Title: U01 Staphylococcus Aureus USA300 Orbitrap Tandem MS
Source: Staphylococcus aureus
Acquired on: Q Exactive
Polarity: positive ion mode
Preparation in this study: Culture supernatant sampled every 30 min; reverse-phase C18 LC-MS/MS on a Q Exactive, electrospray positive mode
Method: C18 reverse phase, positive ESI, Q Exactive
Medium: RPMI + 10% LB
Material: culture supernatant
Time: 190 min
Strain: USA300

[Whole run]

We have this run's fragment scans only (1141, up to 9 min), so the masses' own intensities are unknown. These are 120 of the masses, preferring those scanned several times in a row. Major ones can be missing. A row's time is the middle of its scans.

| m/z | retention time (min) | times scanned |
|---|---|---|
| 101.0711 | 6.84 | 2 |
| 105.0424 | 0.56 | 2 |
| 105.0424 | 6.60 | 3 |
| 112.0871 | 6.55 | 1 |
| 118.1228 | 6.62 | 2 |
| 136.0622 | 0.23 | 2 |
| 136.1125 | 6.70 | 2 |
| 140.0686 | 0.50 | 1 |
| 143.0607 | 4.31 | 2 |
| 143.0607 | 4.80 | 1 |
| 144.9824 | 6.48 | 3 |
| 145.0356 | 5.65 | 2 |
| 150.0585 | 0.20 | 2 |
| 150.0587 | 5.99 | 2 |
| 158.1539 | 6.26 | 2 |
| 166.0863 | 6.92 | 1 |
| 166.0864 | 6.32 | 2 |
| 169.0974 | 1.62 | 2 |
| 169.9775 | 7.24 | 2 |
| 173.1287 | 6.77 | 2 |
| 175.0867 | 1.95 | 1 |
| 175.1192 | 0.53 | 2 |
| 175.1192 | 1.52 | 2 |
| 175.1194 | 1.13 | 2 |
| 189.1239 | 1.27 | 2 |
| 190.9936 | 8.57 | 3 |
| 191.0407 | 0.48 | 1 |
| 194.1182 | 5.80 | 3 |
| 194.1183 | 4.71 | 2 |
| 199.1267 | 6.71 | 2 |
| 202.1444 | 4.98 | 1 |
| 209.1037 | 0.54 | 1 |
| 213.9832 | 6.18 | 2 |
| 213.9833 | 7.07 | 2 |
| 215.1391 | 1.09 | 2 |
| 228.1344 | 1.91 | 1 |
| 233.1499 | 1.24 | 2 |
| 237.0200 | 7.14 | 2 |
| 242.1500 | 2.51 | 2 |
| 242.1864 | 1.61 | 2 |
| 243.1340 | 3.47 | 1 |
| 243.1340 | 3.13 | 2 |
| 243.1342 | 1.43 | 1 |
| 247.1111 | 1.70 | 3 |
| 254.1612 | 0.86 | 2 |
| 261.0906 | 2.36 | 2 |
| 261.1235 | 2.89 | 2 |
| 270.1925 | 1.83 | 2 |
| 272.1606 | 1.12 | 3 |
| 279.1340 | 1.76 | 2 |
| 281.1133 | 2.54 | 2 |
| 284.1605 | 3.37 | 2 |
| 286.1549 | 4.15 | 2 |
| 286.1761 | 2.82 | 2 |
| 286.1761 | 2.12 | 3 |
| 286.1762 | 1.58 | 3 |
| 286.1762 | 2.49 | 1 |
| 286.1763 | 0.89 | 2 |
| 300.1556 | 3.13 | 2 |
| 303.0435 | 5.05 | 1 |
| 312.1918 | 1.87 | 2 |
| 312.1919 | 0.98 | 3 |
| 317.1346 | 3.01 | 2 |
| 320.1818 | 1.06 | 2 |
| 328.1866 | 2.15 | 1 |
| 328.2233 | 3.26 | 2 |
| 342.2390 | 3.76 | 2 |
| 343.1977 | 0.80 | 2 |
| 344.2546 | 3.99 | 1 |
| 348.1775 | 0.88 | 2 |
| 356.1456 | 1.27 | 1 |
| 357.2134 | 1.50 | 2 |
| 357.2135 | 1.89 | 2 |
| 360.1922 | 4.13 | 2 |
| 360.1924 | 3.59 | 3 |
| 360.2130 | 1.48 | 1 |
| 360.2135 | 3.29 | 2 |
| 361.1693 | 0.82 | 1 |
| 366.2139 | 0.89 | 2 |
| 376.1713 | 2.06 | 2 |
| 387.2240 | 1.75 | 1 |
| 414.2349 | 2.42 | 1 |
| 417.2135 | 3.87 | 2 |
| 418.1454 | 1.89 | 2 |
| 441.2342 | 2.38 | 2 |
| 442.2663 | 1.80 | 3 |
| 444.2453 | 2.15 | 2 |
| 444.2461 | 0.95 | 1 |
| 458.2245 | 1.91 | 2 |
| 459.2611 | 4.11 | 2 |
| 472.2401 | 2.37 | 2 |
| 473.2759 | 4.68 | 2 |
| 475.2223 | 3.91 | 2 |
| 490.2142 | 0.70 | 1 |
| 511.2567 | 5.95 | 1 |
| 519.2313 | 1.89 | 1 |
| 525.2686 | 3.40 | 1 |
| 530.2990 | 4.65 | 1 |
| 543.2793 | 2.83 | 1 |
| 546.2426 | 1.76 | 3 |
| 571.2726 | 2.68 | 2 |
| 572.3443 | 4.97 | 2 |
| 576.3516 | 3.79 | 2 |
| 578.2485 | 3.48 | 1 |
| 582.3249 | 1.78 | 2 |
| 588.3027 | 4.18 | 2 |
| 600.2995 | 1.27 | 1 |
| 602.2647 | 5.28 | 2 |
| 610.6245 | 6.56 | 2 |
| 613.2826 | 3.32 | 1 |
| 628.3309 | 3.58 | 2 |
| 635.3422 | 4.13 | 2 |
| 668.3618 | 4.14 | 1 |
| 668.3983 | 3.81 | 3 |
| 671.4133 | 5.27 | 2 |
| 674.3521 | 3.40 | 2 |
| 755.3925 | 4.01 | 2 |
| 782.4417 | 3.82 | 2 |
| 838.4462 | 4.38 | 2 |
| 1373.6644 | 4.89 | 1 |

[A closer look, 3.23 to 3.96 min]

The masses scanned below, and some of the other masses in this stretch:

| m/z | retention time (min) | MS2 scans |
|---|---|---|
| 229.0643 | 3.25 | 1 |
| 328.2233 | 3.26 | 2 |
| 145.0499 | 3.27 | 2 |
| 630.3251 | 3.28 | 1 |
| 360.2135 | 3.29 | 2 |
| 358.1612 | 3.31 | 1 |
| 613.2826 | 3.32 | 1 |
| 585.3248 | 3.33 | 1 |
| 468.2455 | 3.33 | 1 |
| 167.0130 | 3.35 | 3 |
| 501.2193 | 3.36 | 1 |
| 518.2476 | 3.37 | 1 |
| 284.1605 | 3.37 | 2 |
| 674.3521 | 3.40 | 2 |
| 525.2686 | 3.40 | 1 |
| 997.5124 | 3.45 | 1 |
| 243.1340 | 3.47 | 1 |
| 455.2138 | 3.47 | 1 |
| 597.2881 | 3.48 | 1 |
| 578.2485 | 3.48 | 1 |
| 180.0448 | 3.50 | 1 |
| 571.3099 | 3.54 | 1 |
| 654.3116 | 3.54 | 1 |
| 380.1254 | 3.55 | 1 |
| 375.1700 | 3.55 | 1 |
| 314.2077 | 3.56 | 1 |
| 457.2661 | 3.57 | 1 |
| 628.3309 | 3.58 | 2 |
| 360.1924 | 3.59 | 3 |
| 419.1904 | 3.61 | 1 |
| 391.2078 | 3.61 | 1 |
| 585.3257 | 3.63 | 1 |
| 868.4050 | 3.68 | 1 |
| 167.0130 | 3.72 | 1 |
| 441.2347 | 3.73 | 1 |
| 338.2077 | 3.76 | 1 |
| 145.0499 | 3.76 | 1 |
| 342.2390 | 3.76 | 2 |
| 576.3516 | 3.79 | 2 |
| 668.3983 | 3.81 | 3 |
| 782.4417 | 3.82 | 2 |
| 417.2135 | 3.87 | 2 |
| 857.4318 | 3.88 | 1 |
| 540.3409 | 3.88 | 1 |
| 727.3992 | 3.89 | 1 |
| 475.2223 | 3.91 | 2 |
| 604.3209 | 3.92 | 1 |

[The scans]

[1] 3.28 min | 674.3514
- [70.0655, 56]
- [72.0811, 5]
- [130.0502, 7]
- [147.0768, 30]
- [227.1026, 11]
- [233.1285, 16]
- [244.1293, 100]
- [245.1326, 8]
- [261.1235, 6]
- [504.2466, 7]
Tentatively CC(N)C(=O)NC(C(=O)N1CCCC1C(=O)NC(Cc1ccc(O)cc1)C(=O)N1CCCC1C(=O)NC(CCC(N)=O)C(=O)O)C(C)C or a related isomer (C32H47N7O9, [M+H]+). Class: Carboxylic acids and derivatives.
Annotated peaks:
  504.2466: C24H34N5O7+
  261.1235: C14H17N2O3+
  244.1293: C10H18N3O4+
  233.1285: C13H17N2O2+
  227.1026: C10H15N2O4+
  147.0768: C5H11N2O3+
  130.0502: C5H8NO3+
  72.0811: C4H10N+
  70.0655: C4H8N+

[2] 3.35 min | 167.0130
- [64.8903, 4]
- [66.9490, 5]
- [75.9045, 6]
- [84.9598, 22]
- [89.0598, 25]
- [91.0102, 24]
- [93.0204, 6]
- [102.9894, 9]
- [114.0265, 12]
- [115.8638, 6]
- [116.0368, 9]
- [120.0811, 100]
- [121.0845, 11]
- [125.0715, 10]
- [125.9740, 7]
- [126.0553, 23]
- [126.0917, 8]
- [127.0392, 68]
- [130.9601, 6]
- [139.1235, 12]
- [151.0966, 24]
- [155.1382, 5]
Unknown.

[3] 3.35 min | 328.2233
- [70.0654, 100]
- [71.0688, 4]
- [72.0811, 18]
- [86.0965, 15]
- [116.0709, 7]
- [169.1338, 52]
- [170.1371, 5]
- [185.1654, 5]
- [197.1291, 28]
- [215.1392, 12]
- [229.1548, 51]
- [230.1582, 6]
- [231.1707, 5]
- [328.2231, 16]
Tentatively Diprotin B, CC(C)CC(NC(=O)C1CCCN1C(=O)C(N)C(C)C)C(=O)O or a related isomer (C16H29N3O4, [M+H]+). Class: Carboxylic acids and derivatives.
Candidates for C16H29N3O4 [M+H]+, with the chance of each:
  0.30 Diprotin B, CC(C)CC(NC(=O)C1CCCN1C(=O)C(N)C(C)C)C(=O)O
  0.11 CCC(C)C(NC(=O)C1CCCN1C(=O)C(N)C(C)C)C(=O)O
  0.59 something else
Annotated peaks:
  328.2231: precursor
  231.1707: C11H23N2O3+ (loss of C5H7NO)
  229.1548: C11H21N2O3+ (loss of C5H9NO)
  215.1392: C10H19N2O3+
  197.1291: C10H17N2O2+
  185.1654: C10H21N2O+
  169.1338: C9H17N2O+
  116.0709: C5H10NO2+
  86.0965: C5H12N+
  72.0811: C4H10N+
  70.0654: C4H8N+

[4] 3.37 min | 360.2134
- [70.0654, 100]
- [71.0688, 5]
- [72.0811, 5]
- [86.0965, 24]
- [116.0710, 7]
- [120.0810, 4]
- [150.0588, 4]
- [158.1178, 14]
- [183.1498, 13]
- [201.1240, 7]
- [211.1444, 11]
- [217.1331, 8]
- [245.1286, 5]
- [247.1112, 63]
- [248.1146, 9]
C16H30N3O6+; most likely C16H29N3O6 as [M+H]+. No structure assigned.
Annotated peaks:
  245.1286: C14H17N2O2+
  217.1331: C13H17N2O+
  211.1444: C11H19N2O2+
  201.1240: C9H17N2O3+
  183.1498: C10H19N2O+
  158.1178: C8H16NO2+
  120.0810: C8H10N+
  116.0710: C5H10NO2+
  86.0965: C5H12N+
  72.0811: C4H10N+
  70.0654: C4H8N+

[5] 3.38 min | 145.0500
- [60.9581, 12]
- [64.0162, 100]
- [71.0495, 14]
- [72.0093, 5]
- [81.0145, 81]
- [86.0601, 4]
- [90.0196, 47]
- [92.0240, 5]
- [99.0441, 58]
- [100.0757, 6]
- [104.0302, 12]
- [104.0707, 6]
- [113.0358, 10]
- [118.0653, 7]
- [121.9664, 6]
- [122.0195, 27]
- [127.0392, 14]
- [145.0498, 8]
Composition C6H9O4+; not identified further. Some main peaks are unassigned, so the spectrum may be mixed.

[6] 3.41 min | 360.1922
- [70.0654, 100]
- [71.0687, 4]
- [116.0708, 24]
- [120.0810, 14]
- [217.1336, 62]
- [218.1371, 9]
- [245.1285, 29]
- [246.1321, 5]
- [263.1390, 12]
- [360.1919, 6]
[M+H]+ of C19H25N3O4; probably Phe-Pro-Pro, NC(Cc1ccccc1)C(=O)N1CCCC1C(=O)N1CCCC1C(=O)O or a near isomer. Class: Polypeptides.
Annotated peaks:
  360.1919: precursor
  263.1390: C14H19N2O3+ (loss of C5H7NO)
  245.1285: C14H17N2O2+
  217.1336: C13H17N2O+
  120.0810: C8H10N+
  116.0708: C5H10NO2+
  70.0654: C4H8N+

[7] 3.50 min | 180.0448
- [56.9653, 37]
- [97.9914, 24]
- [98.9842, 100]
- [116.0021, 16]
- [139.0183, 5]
Reads as calcium adduct ion (CaC6H10N3O+).

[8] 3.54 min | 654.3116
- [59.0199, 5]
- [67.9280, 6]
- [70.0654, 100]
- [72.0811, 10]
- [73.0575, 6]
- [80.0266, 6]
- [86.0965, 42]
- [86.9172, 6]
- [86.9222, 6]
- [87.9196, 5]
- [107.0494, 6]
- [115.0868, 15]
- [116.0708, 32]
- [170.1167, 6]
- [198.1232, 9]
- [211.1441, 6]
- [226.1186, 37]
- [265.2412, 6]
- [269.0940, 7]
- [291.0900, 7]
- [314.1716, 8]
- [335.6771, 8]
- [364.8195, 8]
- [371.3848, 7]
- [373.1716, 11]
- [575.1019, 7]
Low-mass fragments fit 116.0708 C5H10NO2+, 115.0868 C5H11N2O+, 107.0494 C7H7O+, 86.0965 C5H12N+, 72.0811 C4H10N+, 70.0654 C4H8N+.

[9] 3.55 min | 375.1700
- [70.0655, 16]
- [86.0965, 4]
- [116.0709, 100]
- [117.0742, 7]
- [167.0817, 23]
C15H27N4O5S+; most likely C15H26N4O5S as [M+H]+. No structure assigned.
Candidates, with the chance of each:
  0.15 Gln-Met-Pro, CSCCC(NC(=O)C(N)CCC(N)=O)C(=O)N1CCCC1C(=O)O as [M+H]+
  0.11 CSCCC(NC(=O)C1CCC(=O)N1)C(=O)N1CCCC1C(=O)O as [M+NH4]+ (in silico)
  0.74 something else
Annotated peaks:
  167.0817: C8H11N2O2+
  116.0709: C5H10NO2+
  86.0965: C5H12N+
  70.0655: C4H8N+

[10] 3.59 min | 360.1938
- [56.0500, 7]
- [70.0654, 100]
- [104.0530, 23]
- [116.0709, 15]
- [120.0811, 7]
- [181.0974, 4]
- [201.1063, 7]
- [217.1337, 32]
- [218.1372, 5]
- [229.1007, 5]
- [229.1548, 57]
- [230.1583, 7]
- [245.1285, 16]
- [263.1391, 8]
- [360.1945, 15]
C16H30N3O4S+; most likely C16H29N3O4S as [M+H]+. No structure assigned.
Candidates for C16H29N3O4S [M+H]+, with the chance of each:
  0.19 Met-Pro-Ile, CCC(C)C(NC(=O)C1CCCN1C(=O)C(N)CCSC)C(=O)O
  0.08 Met-Pro-Leu, CSCCC(N)C(=O)N1CCCC1C(=O)NC(CC(C)C)C(=O)O
  0.07 Met-Ile-Pro, CCC(C)C(NC(=O)C(N)CCSC)C(=O)N1CCCC1C(=O)O
  0.03 Met-Leu-Pro, CSCCC(N)C(=O)NC(CC(C)C)C(=O)N1CCCC1C(=O)O
  0.63 something else
Annotated peaks:
  360.1945: precursor
  263.1391: C14H19N2O3+
  245.1285: C14H17N2O2+
  229.1548: C11H21N2O3+
  229.1007: C10H17N2O2S+
  217.1337: C13H17N2O+
  201.1063: C9H17N2OS+
  181.0974: C9H13N2O2+
  120.0811: C8H10N+
  116.0709: C5H10NO2+
  104.0530: C4H10NS+
  70.0654: C4H8N+
  56.0500: C3H6N+

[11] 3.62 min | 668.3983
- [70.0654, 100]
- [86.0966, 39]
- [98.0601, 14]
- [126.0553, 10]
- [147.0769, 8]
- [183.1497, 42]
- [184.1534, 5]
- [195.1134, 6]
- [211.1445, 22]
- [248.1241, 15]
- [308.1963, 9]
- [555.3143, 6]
Tentatively CCC(C)C(N)C(=O)N1CCCC1C(=O)N1CCCC1C(=O)NC(CC(C)C)C(=O)NC(C(=O)NC(CCC(N)=O)C(=O)O)C(C)O or a related isomer (C31H53N7O9, [M+H]+). Class: Polypeptides.
Candidates for C31H53N7O9 [M+H]+, with the chance of each:
  0.20 CCC(C)C(N)C(=O)N1CCCC1C(=O)N1CCCC1C(=O)NC(CC(C)C)C(=O)NC(C(=O)NC(CCC(N)=O)C(=O)O)C(C)O
  0.80 something else
Annotated peaks:
  555.3143: C25H43N6O8+
  248.1241: C9H18N3O5+
  211.1445: C11H19N2O2+
  195.1134: C10H15N2O2+
  183.1497: C10H19N2O+
  147.0769: C5H11N2O3+
  126.0553: C6H8NO2+
  98.0601: C5H8NO+
  86.0966: C5H12N+
  70.0654: C4H8N+

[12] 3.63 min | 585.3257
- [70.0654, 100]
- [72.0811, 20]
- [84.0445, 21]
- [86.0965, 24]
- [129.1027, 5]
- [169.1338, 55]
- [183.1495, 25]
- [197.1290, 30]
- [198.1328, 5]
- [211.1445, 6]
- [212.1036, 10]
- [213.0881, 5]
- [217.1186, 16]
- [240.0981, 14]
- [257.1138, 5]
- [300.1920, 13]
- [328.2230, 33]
Tentatively CC(C)CC(NC(=O)C(NC(=O)C1CCCN1C(=O)C(CCC(=O)O)NC(=O)C(N)CCC(N)=O)C(C)C)C(=O)O or a related isomer (C26H44N6O9, [M+H]+).
Candidates for C26H44N6O9 [M+H]+, with the chance of each:
  0.10 CC(C)CC(NC(=O)C(NC(=O)C1CCCN1C(=O)C(CCC(=O)O)NC(=O)C(N)CCC(N)=O)C(C)C)C(=O)O
  0.90 something else
Annotated peaks:
  328.2230: C16H30N3O4+
  300.1920: C14H26N3O4+
  257.1138: C11H17N2O5+
  240.0981: C10H14N3O4+
  217.1186: C9H17N2O4+
  212.1036: C9H14N3O3+
  211.1445: C11H19N2O2+
  197.1290: C10H17N2O2+
  183.1495: C10H19N2O+
  169.1338: C9H17N2O+
  129.1027: C6H13N2O+
  86.0965: C5H12N+
  84.0445: C4H6NO+
  72.0811: C4H10N+
  70.0654: C4H8N+

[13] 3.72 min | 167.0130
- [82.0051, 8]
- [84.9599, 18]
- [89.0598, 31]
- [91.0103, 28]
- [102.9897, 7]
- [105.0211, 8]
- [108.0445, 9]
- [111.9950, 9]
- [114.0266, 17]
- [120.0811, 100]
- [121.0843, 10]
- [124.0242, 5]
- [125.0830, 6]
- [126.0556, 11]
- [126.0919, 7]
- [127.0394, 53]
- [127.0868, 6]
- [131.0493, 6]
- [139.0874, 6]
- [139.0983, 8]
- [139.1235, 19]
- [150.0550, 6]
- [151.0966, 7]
No confident match or formula.

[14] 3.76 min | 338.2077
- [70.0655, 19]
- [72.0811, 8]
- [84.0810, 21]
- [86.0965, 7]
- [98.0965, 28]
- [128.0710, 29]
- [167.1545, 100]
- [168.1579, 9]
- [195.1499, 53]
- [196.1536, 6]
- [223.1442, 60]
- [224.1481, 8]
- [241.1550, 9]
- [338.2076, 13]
C17H28N3O4+; most likely C17H27N3O4 as [M+H]+. No structure assigned. Class: Carboxylic acids and derivatives.
Annotated peaks:
  338.2076: precursor
  241.1550: C12H21N2O3+ (loss of C5H7NO)
  223.1442: C12H19N2O2+
  195.1499: C11H19N2O+
  167.1545: C10H19N2+
  128.0710: C6H10NO2+
  98.0965: C6H12N+
  86.0965: C5H12N+
  84.0810: C5H10N+
  72.0811: C4H10N+
  70.0655: C4H8N+

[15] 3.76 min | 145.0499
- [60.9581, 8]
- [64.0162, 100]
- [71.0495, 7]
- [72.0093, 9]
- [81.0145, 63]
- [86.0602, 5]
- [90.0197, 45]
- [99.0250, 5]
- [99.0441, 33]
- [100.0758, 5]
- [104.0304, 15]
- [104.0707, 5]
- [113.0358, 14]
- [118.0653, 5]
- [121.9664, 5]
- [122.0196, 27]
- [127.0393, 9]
Composition C6H9O4+; not identified further. Possibly formed in the source. Some main peaks are unassigned, so the spectrum may be mixed.

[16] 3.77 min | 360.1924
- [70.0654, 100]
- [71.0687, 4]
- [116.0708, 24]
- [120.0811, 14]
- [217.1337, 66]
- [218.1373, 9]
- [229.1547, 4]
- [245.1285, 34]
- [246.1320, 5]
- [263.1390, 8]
[M+H]+ of C19H25N3O4; probably Phe-Pro-Pro, NC(Cc1ccccc1)C(=O)N1CCCC1C(=O)N1CCCC1C(=O)O or a near isomer. Class: Polypeptides.
Annotated peaks:
  263.1390: C14H19N2O3+ (loss of C5H7NO)
  245.1285: C14H17N2O2+
  229.1547: C11H21N2O3+
  217.1337: C13H17N2O+
  120.0811: C8H10N+
  116.0708: C5H10NO2+
  70.0654: C4H8N+

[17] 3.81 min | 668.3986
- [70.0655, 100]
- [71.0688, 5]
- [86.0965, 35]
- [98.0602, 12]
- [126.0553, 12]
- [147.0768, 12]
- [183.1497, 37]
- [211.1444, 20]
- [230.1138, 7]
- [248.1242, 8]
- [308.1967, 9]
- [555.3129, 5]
Tentatively CCC(C)C(N)C(=O)N1CCCC1C(=O)N1CCCC1C(=O)NC(CC(C)C)C(=O)NC(C(=O)NC(CCC(N)=O)C(=O)O)C(C)O or a related isomer (C31H53N7O9, [M+H]+). Class: Polypeptides.
Candidates for C31H53N7O9 [M+H]+, with the chance of each:
  0.20 CCC(C)C(N)C(=O)N1CCCC1C(=O)N1CCCC1C(=O)NC(CC(C)C)C(=O)NC(C(=O)NC(CCC(N)=O)C(=O)O)C(C)O
  0.80 something else
Annotated peaks:
  555.3129: C25H43N6O8+
  308.1967: C16H26N3O3+
  248.1242: C9H18N3O5+
  230.1138: C9H16N3O4+
  211.1444: C11H19N2O2+
  183.1497: C10H19N2O+
  147.0768: C5H11N2O3+
  126.0553: C6H8NO2+
  98.0602: C5H8NO+
  86.0965: C5H12N+
  70.0655: C4H8N+

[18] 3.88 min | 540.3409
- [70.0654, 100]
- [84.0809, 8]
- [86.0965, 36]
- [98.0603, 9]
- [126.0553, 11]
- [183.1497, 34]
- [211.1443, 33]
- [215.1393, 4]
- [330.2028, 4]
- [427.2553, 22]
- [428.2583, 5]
Tentatively CCC(C)C(N)C(=O)N1CCCC1C(=O)N1CCCC1C(=O)NC(CC(C)C)C(=O)NC(C(=O)O)C(C)O or a related isomer (C26H45N5O7, [M+H]+). Class: Polypeptides.
Candidates for C26H45N5O7 [M+H]+, with the chance of each:
  0.28 CCC(C)C(N)C(=O)N1CCCC1C(=O)N1CCCC1C(=O)NC(CC(C)C)C(=O)NC(C(=O)O)C(C)O
  0.03 CCC(C)C(N)C(=O)N1CCCC1C(=O)N1CCCC1C(=O)NC(C(=O)NC(C(=O)O)C(C)O)C(C)CC (in silico)
  0.03 CC(C)CC(N)C(=O)N1CCCC1C(=O)N1CCCC1C(=O)NC(CC(C)C)C(=O)NC(C(=O)O)C(C)O (in silico)
  0.66 something else
Annotated peaks:
  427.2553: C20H35N4O6+
  330.2028: C15H28N3O5+
  215.1393: C10H19N2O3+
  211.1443: C11H19N2O2+
  183.1497: C10H19N2O+
  126.0553: C6H8NO2+
  98.0603: C5H8NO+
  86.0965: C5H12N+
  84.0809: C5H10N+
  70.0654: C4H8N+

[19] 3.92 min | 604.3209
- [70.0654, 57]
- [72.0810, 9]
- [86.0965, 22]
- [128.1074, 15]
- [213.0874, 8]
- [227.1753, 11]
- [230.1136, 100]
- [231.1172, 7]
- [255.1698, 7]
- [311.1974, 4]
Ion formula probably C26H46N5O11+.
Annotated peaks:
  311.1974: C16H27N2O4+
  255.1698: C13H23N2O3+
  230.1136: C9H16N3O4+
  227.1753: C12H23N2O2+
  213.0874: C9H13N2O4+
  128.1074: C7H14NO+
  86.0965: C5H12N+
  72.0810: C4H10N+
  70.0654: C4H8N+

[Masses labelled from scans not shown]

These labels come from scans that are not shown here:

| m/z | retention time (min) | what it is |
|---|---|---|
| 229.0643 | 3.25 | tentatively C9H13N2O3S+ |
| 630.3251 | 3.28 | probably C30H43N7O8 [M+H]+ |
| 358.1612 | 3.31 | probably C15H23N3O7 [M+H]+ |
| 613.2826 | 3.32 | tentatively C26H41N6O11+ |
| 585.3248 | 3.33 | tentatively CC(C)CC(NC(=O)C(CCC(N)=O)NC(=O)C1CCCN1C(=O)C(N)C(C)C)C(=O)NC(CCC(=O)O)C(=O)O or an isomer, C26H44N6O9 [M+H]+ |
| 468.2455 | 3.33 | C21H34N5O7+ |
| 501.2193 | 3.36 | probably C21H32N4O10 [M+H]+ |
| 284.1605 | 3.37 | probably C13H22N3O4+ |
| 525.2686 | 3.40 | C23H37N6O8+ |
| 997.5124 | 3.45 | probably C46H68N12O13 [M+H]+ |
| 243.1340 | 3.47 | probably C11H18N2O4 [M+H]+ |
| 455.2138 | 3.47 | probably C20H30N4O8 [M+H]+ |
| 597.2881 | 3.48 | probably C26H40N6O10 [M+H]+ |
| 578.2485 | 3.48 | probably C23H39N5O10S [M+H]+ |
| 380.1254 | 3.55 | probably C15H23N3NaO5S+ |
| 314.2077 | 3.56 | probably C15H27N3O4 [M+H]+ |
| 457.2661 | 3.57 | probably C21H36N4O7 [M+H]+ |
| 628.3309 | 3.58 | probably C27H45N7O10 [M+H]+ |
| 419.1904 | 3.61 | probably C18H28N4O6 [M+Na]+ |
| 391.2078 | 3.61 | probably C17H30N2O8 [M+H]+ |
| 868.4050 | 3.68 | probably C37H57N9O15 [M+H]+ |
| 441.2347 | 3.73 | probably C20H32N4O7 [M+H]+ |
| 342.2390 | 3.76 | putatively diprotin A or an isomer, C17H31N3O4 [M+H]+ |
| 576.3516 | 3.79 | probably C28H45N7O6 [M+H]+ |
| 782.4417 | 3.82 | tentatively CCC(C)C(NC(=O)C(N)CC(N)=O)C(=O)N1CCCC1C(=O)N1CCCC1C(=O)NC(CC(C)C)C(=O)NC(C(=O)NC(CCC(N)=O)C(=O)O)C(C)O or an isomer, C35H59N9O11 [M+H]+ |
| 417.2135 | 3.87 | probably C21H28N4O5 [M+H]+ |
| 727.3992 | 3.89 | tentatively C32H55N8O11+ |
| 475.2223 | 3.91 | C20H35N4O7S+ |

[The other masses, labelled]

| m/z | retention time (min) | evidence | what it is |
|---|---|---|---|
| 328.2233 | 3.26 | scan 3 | tentatively Diprotin B or an isomer, C16H29N3O4 [M+H]+ |
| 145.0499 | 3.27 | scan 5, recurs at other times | probably C6H9O4+ (the spectrum may be mixed) (perhaps background, or a peak's tail) |
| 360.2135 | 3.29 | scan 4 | probably C16H29N3O6 [M+H]+ |
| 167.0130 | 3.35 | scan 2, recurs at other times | no label (perhaps background, or a peak's tail) |
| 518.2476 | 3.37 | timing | probably [M+NH4]+ of the molecule that gives 501.2193 (C21H32N4O10) |
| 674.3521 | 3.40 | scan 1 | tentatively CC(N)C(=O)NC(C(=O)N1CCCC1C(=O)NC(Cc1ccc(O)cc1)C(=O)N1CCCC1C(=O)NC(CCC(N)=O)C(=O)O)C(C)C or an isomer, C32H47N7O9 [M+H]+ |
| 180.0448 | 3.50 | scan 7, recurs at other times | probably a calcium adduct ion (perhaps background, or a peak's tail) |
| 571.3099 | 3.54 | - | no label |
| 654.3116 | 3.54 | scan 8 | no label |
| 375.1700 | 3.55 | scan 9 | probably C15H26N4O5S [M+H]+ |
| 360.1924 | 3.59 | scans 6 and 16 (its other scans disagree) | likely Phe-Pro-Pro or an isomer, C19H25N3O4 [M+H]+ |
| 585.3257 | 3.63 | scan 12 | tentatively CC(C)CC(NC(=O)C(NC(=O)C1CCCN1C(=O)C(CCC(=O)O)NC(=O)C(N)CCC(N)=O)C(C)C)C(=O)O or an isomer, C26H44N6O9 [M+H]+ |
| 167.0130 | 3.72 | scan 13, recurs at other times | no label (perhaps background, or a peak's tail) |
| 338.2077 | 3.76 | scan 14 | probably C17H27N3O4 [M+H]+ |
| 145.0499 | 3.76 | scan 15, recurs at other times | probably C6H9O4+ (the spectrum may be mixed) (perhaps background, or a peak's tail) |
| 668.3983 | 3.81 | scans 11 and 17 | tentatively CCC(C)C(N)C(=O)N1CCCC1C(=O)N1CCCC1C(=O)NC(CC(C)C)C(=O)NC(C(=O)NC(CCC(N)=O)C(=O)O)C(C)O or an isomer, C31H53N7O9 [M+H]+ |
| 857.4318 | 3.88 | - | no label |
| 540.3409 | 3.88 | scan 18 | tentatively CCC(C)C(N)C(=O)N1CCCC1C(=O)N1CCCC1C(=O)NC(CC(C)C)C(=O)NC(C(=O)O)C(C)O or an isomer, C26H45N5O7 [M+H]+ |
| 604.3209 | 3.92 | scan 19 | tentatively C26H46N5O11+ |

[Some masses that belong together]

- At 3.36 min, 2 masses probably come from one molecule, C21H32N4O10: 501.2193 [M+H]+ and 518.2476 [M+NH4]+.